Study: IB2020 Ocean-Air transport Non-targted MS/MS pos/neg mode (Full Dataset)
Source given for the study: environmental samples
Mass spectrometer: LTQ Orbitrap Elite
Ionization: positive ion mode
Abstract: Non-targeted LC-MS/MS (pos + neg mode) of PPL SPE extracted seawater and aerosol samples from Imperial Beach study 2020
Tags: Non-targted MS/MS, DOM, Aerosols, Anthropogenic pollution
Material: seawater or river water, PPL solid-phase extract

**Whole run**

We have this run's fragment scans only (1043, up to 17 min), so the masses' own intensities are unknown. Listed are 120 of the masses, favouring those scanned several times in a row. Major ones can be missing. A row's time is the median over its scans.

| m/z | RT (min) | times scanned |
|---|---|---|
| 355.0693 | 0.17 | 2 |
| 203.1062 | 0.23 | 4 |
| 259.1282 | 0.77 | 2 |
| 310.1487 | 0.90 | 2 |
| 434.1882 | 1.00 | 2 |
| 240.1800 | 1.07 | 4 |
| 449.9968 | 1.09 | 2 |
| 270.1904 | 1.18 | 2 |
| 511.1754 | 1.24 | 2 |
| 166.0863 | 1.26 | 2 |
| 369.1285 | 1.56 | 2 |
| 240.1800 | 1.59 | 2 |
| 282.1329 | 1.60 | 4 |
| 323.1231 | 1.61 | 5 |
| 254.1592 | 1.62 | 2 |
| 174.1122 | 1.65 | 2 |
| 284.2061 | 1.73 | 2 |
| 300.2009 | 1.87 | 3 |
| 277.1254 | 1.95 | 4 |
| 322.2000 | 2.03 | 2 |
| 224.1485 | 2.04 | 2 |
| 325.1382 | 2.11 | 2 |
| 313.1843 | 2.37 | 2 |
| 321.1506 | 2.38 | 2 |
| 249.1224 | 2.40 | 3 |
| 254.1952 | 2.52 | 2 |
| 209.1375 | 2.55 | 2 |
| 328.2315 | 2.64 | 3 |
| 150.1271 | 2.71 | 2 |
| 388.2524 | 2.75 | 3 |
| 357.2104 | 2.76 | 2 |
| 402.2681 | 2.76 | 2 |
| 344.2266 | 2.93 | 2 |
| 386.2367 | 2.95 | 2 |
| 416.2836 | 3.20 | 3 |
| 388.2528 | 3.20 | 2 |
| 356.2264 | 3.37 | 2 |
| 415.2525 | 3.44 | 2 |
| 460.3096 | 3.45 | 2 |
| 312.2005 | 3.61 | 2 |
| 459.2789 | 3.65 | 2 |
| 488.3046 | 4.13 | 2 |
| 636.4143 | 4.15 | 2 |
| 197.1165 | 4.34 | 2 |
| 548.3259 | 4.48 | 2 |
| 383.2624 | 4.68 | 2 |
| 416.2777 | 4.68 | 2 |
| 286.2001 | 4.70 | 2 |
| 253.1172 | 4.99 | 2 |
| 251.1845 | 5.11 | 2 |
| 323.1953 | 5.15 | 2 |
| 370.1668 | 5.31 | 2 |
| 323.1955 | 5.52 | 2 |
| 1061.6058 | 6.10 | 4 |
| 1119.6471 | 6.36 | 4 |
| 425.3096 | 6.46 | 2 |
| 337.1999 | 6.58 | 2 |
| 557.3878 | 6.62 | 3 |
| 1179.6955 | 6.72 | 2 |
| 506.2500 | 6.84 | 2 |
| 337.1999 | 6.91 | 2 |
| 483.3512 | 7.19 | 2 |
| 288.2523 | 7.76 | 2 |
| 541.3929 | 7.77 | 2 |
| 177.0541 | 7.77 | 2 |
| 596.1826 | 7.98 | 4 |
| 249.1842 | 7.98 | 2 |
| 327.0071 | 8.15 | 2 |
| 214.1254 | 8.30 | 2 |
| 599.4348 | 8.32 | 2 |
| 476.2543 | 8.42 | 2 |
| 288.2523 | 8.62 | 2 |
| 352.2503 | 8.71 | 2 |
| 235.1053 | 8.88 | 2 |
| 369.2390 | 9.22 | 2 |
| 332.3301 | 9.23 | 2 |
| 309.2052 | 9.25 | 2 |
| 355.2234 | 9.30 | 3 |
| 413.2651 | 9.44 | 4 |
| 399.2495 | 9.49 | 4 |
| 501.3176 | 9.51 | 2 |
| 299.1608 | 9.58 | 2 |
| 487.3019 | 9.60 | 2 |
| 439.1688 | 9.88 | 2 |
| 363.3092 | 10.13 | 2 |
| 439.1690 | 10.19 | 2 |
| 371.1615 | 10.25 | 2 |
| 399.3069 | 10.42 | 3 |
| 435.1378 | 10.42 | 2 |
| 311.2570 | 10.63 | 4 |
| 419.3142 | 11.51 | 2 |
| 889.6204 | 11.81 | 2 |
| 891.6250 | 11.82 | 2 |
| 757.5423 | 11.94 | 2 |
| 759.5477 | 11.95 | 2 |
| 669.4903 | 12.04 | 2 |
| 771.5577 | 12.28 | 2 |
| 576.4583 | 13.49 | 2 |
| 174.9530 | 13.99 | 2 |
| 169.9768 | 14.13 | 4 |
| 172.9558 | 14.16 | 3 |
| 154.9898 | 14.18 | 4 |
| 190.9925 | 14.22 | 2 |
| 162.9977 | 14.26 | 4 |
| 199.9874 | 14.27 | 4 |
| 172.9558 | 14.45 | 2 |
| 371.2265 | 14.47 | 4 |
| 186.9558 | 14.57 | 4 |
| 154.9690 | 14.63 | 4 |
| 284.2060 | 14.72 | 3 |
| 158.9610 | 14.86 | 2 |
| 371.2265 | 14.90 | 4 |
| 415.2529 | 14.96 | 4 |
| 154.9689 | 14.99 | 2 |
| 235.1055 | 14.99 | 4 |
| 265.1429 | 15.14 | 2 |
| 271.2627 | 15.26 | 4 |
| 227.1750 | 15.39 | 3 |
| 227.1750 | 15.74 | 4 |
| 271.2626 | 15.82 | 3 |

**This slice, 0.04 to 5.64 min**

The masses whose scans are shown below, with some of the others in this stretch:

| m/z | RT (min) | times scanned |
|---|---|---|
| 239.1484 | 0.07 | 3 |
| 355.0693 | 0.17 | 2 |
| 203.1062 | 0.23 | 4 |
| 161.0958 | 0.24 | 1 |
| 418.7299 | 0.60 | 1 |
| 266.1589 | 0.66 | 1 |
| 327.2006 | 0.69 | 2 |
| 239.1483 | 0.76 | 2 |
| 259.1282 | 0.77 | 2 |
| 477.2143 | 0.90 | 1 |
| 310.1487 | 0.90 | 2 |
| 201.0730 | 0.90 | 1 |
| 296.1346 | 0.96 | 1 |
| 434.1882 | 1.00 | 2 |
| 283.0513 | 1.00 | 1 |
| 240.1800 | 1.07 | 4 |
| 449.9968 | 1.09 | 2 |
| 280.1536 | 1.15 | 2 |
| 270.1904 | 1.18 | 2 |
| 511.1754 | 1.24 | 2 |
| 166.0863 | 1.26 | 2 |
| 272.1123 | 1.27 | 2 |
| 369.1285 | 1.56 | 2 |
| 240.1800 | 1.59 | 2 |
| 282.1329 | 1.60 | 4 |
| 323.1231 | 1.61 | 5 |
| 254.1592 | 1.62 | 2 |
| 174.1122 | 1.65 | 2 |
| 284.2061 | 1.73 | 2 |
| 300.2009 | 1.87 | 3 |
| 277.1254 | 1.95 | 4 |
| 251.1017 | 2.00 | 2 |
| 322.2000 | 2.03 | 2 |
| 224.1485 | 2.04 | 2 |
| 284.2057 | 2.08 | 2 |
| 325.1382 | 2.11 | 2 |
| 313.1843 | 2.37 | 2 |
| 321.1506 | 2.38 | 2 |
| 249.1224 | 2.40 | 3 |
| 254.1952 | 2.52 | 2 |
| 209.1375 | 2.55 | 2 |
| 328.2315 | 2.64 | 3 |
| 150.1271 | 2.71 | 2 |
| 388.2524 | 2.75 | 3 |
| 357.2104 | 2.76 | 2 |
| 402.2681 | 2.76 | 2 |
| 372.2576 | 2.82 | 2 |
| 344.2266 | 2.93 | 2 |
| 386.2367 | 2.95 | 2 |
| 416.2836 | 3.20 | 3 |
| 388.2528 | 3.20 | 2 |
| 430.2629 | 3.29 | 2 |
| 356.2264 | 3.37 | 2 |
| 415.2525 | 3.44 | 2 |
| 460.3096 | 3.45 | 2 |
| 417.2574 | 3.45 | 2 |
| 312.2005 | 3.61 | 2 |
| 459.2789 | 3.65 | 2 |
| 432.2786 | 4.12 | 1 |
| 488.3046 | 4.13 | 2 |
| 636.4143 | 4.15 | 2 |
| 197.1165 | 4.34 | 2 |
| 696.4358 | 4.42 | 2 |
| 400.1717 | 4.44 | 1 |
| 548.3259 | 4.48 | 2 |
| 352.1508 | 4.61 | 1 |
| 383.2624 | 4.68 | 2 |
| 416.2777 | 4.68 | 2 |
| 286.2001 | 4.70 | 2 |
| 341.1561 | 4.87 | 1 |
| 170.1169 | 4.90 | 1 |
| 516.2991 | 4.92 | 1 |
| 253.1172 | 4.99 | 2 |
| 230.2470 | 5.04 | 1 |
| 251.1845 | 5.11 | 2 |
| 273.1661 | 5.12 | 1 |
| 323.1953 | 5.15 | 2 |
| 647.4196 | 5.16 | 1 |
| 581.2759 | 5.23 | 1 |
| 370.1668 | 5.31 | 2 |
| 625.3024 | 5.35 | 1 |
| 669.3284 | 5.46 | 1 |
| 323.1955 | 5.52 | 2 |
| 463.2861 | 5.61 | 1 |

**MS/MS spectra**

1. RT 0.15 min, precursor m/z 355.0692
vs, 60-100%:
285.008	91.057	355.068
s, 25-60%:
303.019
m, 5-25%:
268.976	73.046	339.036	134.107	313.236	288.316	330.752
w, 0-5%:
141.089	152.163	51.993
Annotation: Likely siloxane background ion. Estimated probability 0.95.

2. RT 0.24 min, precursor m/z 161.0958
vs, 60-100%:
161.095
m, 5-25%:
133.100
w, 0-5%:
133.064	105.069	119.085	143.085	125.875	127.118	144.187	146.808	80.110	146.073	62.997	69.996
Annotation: The ion is C11H13O+. This scan alone may not settle the call. Estimated probability 0.97.
Structure candidates for C11H14O2 [M+H-H2O]+, most likely first:
  Ethyl 3-phenylpropionate, CCOC(=O)CCc1ccccc1 0.13
  something else 0.87
Peaks:
  105.069: C8H9+ loss of C3H4O
  119.085: C9H11+ loss of C2H2O
  133.064: C9H9O+ loss of C2H4
  133.100: C10H13+ loss of CO
  143.085: C11H11+ loss of H2O
  146.073: C10H10O+•
  161.095: precursor

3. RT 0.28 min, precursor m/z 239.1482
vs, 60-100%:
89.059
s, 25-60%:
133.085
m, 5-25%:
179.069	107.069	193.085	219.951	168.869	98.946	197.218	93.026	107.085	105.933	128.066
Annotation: [M+H]+ of C10H22O6; best candidate, uncertain: pentaethylene glycol, OCCOCCOCCOCCOCCO. Estimated probability 0.68.
Structure candidates for C10H22O6 [M+H]+, most likely first:
  pentaethylene glycol, OCCOCCOCCOCCOCCO 0.68
  something else 0.32
Peaks:
  89.059: C4H9O2+
  107.069: C4H11O3+
  107.085: C8H11+
  133.085: C6H13O3+

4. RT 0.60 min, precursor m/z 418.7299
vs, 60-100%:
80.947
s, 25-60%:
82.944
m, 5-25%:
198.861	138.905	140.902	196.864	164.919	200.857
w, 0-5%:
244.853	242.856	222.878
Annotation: Likely inorganic or metal-containing ion. Estimated probability 0.80.

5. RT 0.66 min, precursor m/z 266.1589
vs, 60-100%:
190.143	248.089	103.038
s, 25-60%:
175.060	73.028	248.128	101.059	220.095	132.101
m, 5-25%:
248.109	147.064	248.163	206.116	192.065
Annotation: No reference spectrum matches. No confident formula. Small ions: 147.064 C6H11O4+, 132.101 C6H14NO2+, 103.038 C4H7O3+, 101.059 C5H9O2+, 73.028 C3H5O2+.

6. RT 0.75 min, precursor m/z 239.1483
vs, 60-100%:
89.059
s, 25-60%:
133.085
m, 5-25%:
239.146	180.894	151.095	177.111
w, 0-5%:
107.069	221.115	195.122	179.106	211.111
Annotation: [M+H]+ of C10H22O6; best candidate, uncertain: pentaethylene glycol, OCCOCCOCCOCCOCCO. Estimated probability 0.60.
Structure candidates for C10H22O6 [M+H]+, most likely first:
  pentaethylene glycol, OCCOCCOCCOCCOCCO 0.60
  something else 0.40
Peaks:
  89.059: C4H9O2+
  107.069: C4H11O3+
  133.085: C6H13O3+
  151.095: C6H15O4+ loss of C4H8O2
  177.111: C8H17O4+ loss of C2H6O2
  195.122: C8H19O5+ loss of C2H4O
  239.146: precursor

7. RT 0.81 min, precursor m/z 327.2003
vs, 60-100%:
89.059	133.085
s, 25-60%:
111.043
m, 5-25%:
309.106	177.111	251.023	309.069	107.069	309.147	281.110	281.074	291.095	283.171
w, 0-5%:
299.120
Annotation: [M+H]+ of C14H30O8, probably heptaethylene glycol, OCCOCCOCCOCCOCCOCCOCCO. Estimated probability 0.84.
Structure candidates for C14H30O8 [M+H]+, most likely first:
  heptaethylene glycol, OCCOCCOCCOCCOCCOCCOCCO 0.84
  something else 0.16
Peaks:
  89.059: C4H9O2+
  107.069: C4H11O3+
  111.043: C6H7O2+
  133.085: C6H13O3+
  177.111: C8H17O4+

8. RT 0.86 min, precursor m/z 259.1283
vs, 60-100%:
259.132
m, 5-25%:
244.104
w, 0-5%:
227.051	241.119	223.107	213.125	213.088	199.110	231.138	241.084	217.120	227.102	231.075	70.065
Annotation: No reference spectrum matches. Tentative formulas, best first: C11H19N2O5+ 0.57. Top candidate: [M+H]+ of C11H18N2O5. Assuming C11H19N2O5+: assigned product ions: 223.107 C11H15N2O3+, 70.065 C4H8N+. Mass differences fit 2 H2O to 223.107.

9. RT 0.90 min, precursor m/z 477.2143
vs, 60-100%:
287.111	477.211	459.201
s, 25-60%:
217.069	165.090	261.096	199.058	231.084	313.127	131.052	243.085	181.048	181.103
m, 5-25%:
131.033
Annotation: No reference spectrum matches. Tentative formulas, best first: C22H37O9S+ 0.14. Small ions: 165.090 C10H13O2+, 131.033 C5H7O4+.

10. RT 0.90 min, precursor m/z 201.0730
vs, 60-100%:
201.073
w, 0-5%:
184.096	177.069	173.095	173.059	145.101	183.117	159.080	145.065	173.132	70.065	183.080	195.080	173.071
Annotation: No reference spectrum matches. No confident formula. Small ions: 70.065 C4H8N+. Often a marker: 70.065 (proline immonium); isomers are possible.

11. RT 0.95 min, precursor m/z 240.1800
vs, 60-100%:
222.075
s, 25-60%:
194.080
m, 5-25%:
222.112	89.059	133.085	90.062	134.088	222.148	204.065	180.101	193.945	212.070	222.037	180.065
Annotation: The ion is C10H26NO5+. This scan alone may not settle the call.

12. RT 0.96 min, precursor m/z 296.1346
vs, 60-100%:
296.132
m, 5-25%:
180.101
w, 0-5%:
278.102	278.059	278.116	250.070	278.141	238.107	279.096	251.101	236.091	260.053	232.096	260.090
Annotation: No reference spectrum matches. No confident formula.

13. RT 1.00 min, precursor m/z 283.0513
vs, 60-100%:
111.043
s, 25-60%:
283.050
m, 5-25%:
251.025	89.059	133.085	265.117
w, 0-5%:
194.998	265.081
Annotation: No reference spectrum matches. No confident formula. Mass differences fit CH4O to 251.025. Small ions: 89.059 C4H9O2+. Often a marker: 89.059 (polyethylene glycol unit); isomers are possible.

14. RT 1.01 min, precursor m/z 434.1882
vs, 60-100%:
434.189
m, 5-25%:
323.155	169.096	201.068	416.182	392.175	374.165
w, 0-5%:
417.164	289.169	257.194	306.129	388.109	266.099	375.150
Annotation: Likely formula C17H31N5O4S2 ([M+H]+, ion C17H32N5O4S2+). This scan alone may not settle the call. Estimated probability 0.76.
Peaks:
  169.096: C8H13N2O2+
  306.129: C12H24N3O2S2+
  323.155: C12H27N4O2S2+
  374.165: C15H28N5O2S2+ loss of C2H4O2
  375.150: C15H27N4O3S2+ loss of C2H5NO
  392.175: C15H30N5O3S2+ loss of C2H2O
  434.189: precursor

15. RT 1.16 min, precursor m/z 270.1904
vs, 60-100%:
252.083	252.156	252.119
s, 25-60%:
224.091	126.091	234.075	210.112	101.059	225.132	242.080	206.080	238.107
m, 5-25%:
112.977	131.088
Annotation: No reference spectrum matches. No confident formula. Mass differences fit C2H7N to 225.132.

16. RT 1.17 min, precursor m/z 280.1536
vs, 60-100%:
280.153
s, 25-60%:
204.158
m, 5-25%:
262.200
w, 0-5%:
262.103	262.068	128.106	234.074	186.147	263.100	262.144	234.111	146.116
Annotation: Tentative composition C15H22NO4+. This scan alone may not settle the call.

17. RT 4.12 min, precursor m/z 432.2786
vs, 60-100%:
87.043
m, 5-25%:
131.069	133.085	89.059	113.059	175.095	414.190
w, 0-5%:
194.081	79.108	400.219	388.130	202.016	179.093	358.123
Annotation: [M+NH4]+ of C18H38O10; best candidate, uncertain: Nonaethylene glycol, OCCOCCOCCOCCOCCOCCOCCOCCOCCO. Estimated probability 0.62.
Structure candidates for C18H38O10 [M+NH4]+, most likely first:
  Nonaethylene glycol, OCCOCCOCCOCCOCCOCCOCCOCCOCCO 0.62
  something else 0.38
Peaks:
  87.043: C4H7O2+
  89.059: C4H9O2+
  113.059: C6H9O2+
  131.069: C6H11O3+
  133.085: C6H13O3+
  175.095: C8H15O4+
  194.081: C10H12NO3+

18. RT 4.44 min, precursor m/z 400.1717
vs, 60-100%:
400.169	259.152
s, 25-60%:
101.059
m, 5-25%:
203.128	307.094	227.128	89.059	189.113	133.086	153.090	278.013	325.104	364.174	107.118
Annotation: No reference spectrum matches. No confident formula. Mass differences fit C2H8NO4P to 259.152. Small ions: 153.090 C9H13O2+, 101.059 C5H9O2+, 89.059 C4H9O2+.

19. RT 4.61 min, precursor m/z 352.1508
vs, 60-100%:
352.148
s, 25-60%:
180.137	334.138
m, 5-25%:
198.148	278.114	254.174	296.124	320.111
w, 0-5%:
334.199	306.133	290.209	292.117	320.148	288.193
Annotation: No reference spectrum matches. Tentative formulas, best first: C14H27NO7P+ 0.54; C19H23NNaO4+ 0.23. Top candidate: [M+H]+ of C14H26NO7P. Assuming C14H27NO7P+: peaks explained: 334.138 C14H25NO6P+, 296.124 C11H23NO6P+, 278.114 C11H21NO5P+, 254.174 C14H24NO3+, 198.148 C11H20NO2+, 180.137 C11H18NO+. Mass differences fit H2O to 334.138, H3PO4 to 254.174.

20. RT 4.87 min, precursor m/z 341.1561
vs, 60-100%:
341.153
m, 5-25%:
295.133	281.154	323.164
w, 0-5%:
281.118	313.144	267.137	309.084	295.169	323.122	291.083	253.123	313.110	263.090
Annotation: Tentative composition C15H26NaO7+. Another ion of the same compound would help confirm this.

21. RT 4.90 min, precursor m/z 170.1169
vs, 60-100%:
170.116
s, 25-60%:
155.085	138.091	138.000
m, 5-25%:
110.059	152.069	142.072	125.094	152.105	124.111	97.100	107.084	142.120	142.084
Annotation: The ion is C9H16NO2+. Estimated probability 1.00.
Peaks:
  97.100: C7H13+ loss of C2H3NO2
  107.084: C8H11+ loss of CH5NO2
  110.059: C6H8NO+ loss of C3H8O
  124.111: C8H14N+ loss of CH2O2
  125.094: C8H13O+ loss of CH3NO
  138.091: C8H12NO+ loss of CH4O
  142.084: C7H12NO2+ loss of C2H4
  152.105: C9H14NO+ loss of H2O
  170.116: precursor

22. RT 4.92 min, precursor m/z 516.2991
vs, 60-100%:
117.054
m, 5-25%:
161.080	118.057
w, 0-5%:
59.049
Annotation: Likely formula C22H42O12 ([M+NH4]+, ion C22H46NO12+). Estimated probability 0.90. Class: Carboxylic acids and derivatives.
Structure candidates for C22H42O12 [M+NH4]+, most likely first:
  CCOC(=O)CCOCCOCCOCCOCCOCCOCCOCCOCC(=O)OC 0.46
  something else 0.54
Peaks:
  117.054: C5H9O3+
  161.080: C7H13O4+

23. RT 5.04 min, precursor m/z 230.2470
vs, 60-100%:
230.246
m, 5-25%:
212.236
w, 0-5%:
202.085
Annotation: Likely formula C14H31NO ([M+H]+, ion C14H32NO+). This scan alone may not settle the call. Estimated probability 0.82.
Structure candidates for C14H31NO [M+H]+, most likely first:
  14-aminotetradecan-1-ol, NCCCCCCCCCCCCCCO 0.22
  12-(dimethylamino)dodecan-6-ol, CCCCCC(O)CCCCCCN(C)C 0.07
  something else 0.71
Peaks:
  212.236: C14H30N+ loss of H2O
  230.246: precursor

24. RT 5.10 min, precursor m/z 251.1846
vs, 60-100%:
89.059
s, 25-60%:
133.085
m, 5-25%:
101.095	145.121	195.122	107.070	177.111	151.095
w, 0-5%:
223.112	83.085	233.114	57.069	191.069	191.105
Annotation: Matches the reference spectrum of Tetraethyleneglycol monobutyl ether. Formula C12H26O5, ion [M+H]+, structure C(O)COCCOCCOCCOCCCC.
Peaks:
  57.069: C4H9+
  83.085: C6H11+
  89.059: C4H9O2+
  101.095: C6H13O+
  107.070: C4H11O3+
  133.085: C6H13O3+
  145.121: C8H17O2+
  151.095: C6H15O4+
  177.111: C8H17O4+ loss of C4H10O
  195.122: C8H19O5+ loss of C4H8

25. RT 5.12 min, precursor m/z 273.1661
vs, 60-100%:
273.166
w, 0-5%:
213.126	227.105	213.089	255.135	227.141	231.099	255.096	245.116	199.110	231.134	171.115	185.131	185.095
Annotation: Comes out with scan 24, and together they fit one molecule, C12H26O5, as [M+H]+ there and [M+Na]+ here. The ion is then C12H26NaO5+.

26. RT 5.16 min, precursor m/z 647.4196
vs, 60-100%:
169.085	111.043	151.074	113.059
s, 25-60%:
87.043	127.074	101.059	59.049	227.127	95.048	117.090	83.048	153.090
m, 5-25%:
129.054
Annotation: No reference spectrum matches. Tentative formulas, best first: C30H63O14+ 0.84. Top candidate: [M+H]+ of C30H62O14. Assuming C30H63O14+: peaks explained: 227.127 C12H19O4+, 169.085 C9H13O3+, 153.090 C9H13O2+, 151.074 C9H11O2+, 129.054 C6H9O3+, 127.074 C7H11O2+, 117.090 C6H13O2+, 113.059 C6H9O2+, 111.043 C6H7O2+, 101.059 C5H9O2+, 95.048 C6H7O+, 87.043 C4H7O2+, 83.048 C5H7O+, 59.049 C3H7O+.

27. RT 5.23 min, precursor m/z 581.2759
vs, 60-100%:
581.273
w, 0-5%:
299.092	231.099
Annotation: Tentative composition C24H46NaO14+. Another ion of the same compound would help confirm this.

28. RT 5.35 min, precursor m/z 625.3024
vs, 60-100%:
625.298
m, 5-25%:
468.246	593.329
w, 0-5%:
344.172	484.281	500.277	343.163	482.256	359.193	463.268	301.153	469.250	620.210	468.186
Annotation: Tentative composition C33H45N4O6S+. Estimated probability 0.51.
Structure candidates for C33H44N4O6S [M+H]+, most likely first:
  CCC1=C(C)C(Cc2[nH]c(Cc3[nH]c(CC4NC(O)C(C)C4C4CS4)c(C)c3CCC(=O)O)c(CCC(=O)O)c2C)=NC1=O 0.34
  CCC1=C(C)C(Cc2[nH]c(Cc3[nH]c(CC4NC5OSCC5C4CC)c(C)c3CCC(=O)O)c(CCC(=O)O)c2C)=NC1=O 0.05
  something else 0.61
Peaks:
  301.153: C17H21N2O3+
  344.172: C19H24N2O4+•
  463.268: C27H35N4O3+
  468.246: C26H34N3O5+
  593.329: C33H45N4O6+ loss of S
  625.298: precursor

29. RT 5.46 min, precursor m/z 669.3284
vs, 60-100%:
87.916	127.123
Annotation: Tentative composition C28H54NaO16+. Another ion of the same compound would help confirm this.

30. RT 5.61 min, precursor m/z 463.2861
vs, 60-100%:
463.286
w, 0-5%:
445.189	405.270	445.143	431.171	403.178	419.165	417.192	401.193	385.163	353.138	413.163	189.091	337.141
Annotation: Tentative composition C21H44NaO9+. Another ion of the same compound would help confirm this.

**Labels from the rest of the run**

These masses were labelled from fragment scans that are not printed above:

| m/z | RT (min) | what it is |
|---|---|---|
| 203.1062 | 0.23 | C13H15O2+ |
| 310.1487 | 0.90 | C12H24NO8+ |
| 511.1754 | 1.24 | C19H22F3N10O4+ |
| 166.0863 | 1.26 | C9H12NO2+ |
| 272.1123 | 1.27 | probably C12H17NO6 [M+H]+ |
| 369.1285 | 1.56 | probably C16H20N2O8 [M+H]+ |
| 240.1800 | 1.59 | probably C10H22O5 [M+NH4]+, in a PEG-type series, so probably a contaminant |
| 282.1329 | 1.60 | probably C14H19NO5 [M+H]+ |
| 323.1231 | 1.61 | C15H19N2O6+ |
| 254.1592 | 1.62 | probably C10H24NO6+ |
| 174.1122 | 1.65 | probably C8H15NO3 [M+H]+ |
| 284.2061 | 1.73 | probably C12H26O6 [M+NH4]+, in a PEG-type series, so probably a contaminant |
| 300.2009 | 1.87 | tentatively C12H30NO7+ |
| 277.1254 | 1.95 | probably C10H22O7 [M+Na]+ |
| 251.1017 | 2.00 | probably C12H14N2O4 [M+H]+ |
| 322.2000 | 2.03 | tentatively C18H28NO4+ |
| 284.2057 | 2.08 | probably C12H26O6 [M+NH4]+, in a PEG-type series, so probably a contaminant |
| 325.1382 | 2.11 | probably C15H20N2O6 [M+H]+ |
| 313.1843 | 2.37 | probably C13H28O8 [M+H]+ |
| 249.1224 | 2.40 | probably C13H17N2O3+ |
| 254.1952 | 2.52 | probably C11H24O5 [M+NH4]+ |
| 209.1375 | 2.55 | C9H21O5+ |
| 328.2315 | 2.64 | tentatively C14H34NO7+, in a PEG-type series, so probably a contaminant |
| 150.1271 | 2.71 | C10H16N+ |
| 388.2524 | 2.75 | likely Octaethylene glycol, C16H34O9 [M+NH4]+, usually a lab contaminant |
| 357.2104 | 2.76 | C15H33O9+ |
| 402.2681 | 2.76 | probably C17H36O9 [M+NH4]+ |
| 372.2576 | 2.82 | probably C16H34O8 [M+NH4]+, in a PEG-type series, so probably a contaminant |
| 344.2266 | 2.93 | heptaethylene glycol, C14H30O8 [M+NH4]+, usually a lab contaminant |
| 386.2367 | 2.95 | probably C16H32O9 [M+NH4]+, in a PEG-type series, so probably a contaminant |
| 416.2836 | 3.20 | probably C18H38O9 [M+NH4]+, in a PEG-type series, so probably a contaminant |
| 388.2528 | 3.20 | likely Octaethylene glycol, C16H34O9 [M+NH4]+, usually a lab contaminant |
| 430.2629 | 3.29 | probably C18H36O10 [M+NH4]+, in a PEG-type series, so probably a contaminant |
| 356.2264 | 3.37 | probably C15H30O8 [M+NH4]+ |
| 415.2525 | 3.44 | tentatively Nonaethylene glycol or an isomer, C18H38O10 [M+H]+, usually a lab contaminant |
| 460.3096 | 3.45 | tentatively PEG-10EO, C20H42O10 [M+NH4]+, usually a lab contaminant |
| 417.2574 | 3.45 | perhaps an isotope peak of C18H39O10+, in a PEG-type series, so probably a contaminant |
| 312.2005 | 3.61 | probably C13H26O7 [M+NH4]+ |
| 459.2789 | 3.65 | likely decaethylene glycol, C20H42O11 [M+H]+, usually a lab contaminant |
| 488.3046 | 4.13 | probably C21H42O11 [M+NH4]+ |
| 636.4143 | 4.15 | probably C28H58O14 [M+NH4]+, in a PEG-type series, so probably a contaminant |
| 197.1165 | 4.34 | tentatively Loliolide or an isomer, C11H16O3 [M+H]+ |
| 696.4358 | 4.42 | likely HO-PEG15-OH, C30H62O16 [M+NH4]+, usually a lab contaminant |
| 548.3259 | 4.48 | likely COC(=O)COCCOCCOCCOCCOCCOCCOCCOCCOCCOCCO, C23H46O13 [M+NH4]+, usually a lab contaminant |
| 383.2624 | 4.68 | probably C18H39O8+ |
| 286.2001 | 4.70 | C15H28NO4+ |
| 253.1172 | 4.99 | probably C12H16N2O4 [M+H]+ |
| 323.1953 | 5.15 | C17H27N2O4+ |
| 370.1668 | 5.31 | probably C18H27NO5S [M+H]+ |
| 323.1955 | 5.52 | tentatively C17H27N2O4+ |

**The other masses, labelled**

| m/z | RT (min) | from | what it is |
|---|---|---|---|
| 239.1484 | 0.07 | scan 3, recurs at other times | tentatively pentaethylene glycol, C10H22O6 [M+H]+, usually a lab contaminant (perhaps background, or a peak's tail) |
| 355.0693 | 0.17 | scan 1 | probably a siloxane background ion |
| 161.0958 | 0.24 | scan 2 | probably C11H13O+ |
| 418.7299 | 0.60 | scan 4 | probably an inorganic or metal-containing ion |
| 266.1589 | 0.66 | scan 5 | unknown |
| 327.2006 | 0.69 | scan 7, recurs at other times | likely heptaethylene glycol, C14H30O8 [M+H]+, usually a lab contaminant (perhaps background, or a peak's tail) |
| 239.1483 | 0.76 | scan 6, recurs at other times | tentatively pentaethylene glycol, C10H22O6 [M+H]+, usually a lab contaminant (perhaps background, or a peak's tail) |
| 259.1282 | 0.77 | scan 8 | unknown |
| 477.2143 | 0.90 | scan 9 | unknown |
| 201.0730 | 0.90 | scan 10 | unknown |
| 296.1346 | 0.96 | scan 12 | unknown |
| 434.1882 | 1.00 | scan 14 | probably C17H31N5O4S2 [M+H]+ |
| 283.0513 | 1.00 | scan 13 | unknown |
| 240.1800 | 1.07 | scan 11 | probably C10H26NO5+, in a PEG-type series, so probably a contaminant |
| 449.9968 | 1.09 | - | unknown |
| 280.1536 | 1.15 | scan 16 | tentatively C15H22NO4+ |
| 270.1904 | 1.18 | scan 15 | unknown |
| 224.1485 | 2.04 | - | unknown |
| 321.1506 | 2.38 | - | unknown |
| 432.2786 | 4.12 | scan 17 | tentatively Nonaethylene glycol, C18H38O10 [M+NH4]+, usually a lab contaminant |
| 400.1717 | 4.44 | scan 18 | unknown |
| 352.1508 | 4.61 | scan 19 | unknown |
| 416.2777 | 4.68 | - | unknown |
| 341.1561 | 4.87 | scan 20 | tentatively C15H26NaO7+ |
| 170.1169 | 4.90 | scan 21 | C9H16NO2+ |
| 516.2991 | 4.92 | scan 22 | probably C22H42O12 [M+NH4]+, in a PEG-type series, so probably a contaminant |
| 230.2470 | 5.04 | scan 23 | probably C14H31NO [M+H]+ |
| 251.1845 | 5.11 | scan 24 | putatively Tetraethyleneglycol monobutyl ether, C12H26O5 [M+H]+, usually a lab contaminant |
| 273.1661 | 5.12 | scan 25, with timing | probably [M+Na]+ of the molecule that gives 251.1845 (putatively Tetraethyleneglycol monobutyl ether), usually a lab contaminant |
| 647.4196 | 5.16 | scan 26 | unknown |
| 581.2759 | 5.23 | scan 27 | tentatively C24H46NaO14+ |
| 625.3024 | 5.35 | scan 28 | tentatively C33H45N4O6S+ |
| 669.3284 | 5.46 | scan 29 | tentatively C28H54NaO16+ |
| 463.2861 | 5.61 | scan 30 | tentatively C21H44NaO9+ |

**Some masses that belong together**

- At 5.11 min, 2 masses probably come from one molecule, putatively Tetraethyleneglycol monobutyl ether (C12H26O5), usually a lab contaminant: 251.1845 [M+H]+ and 273.1661 [M+Na]+.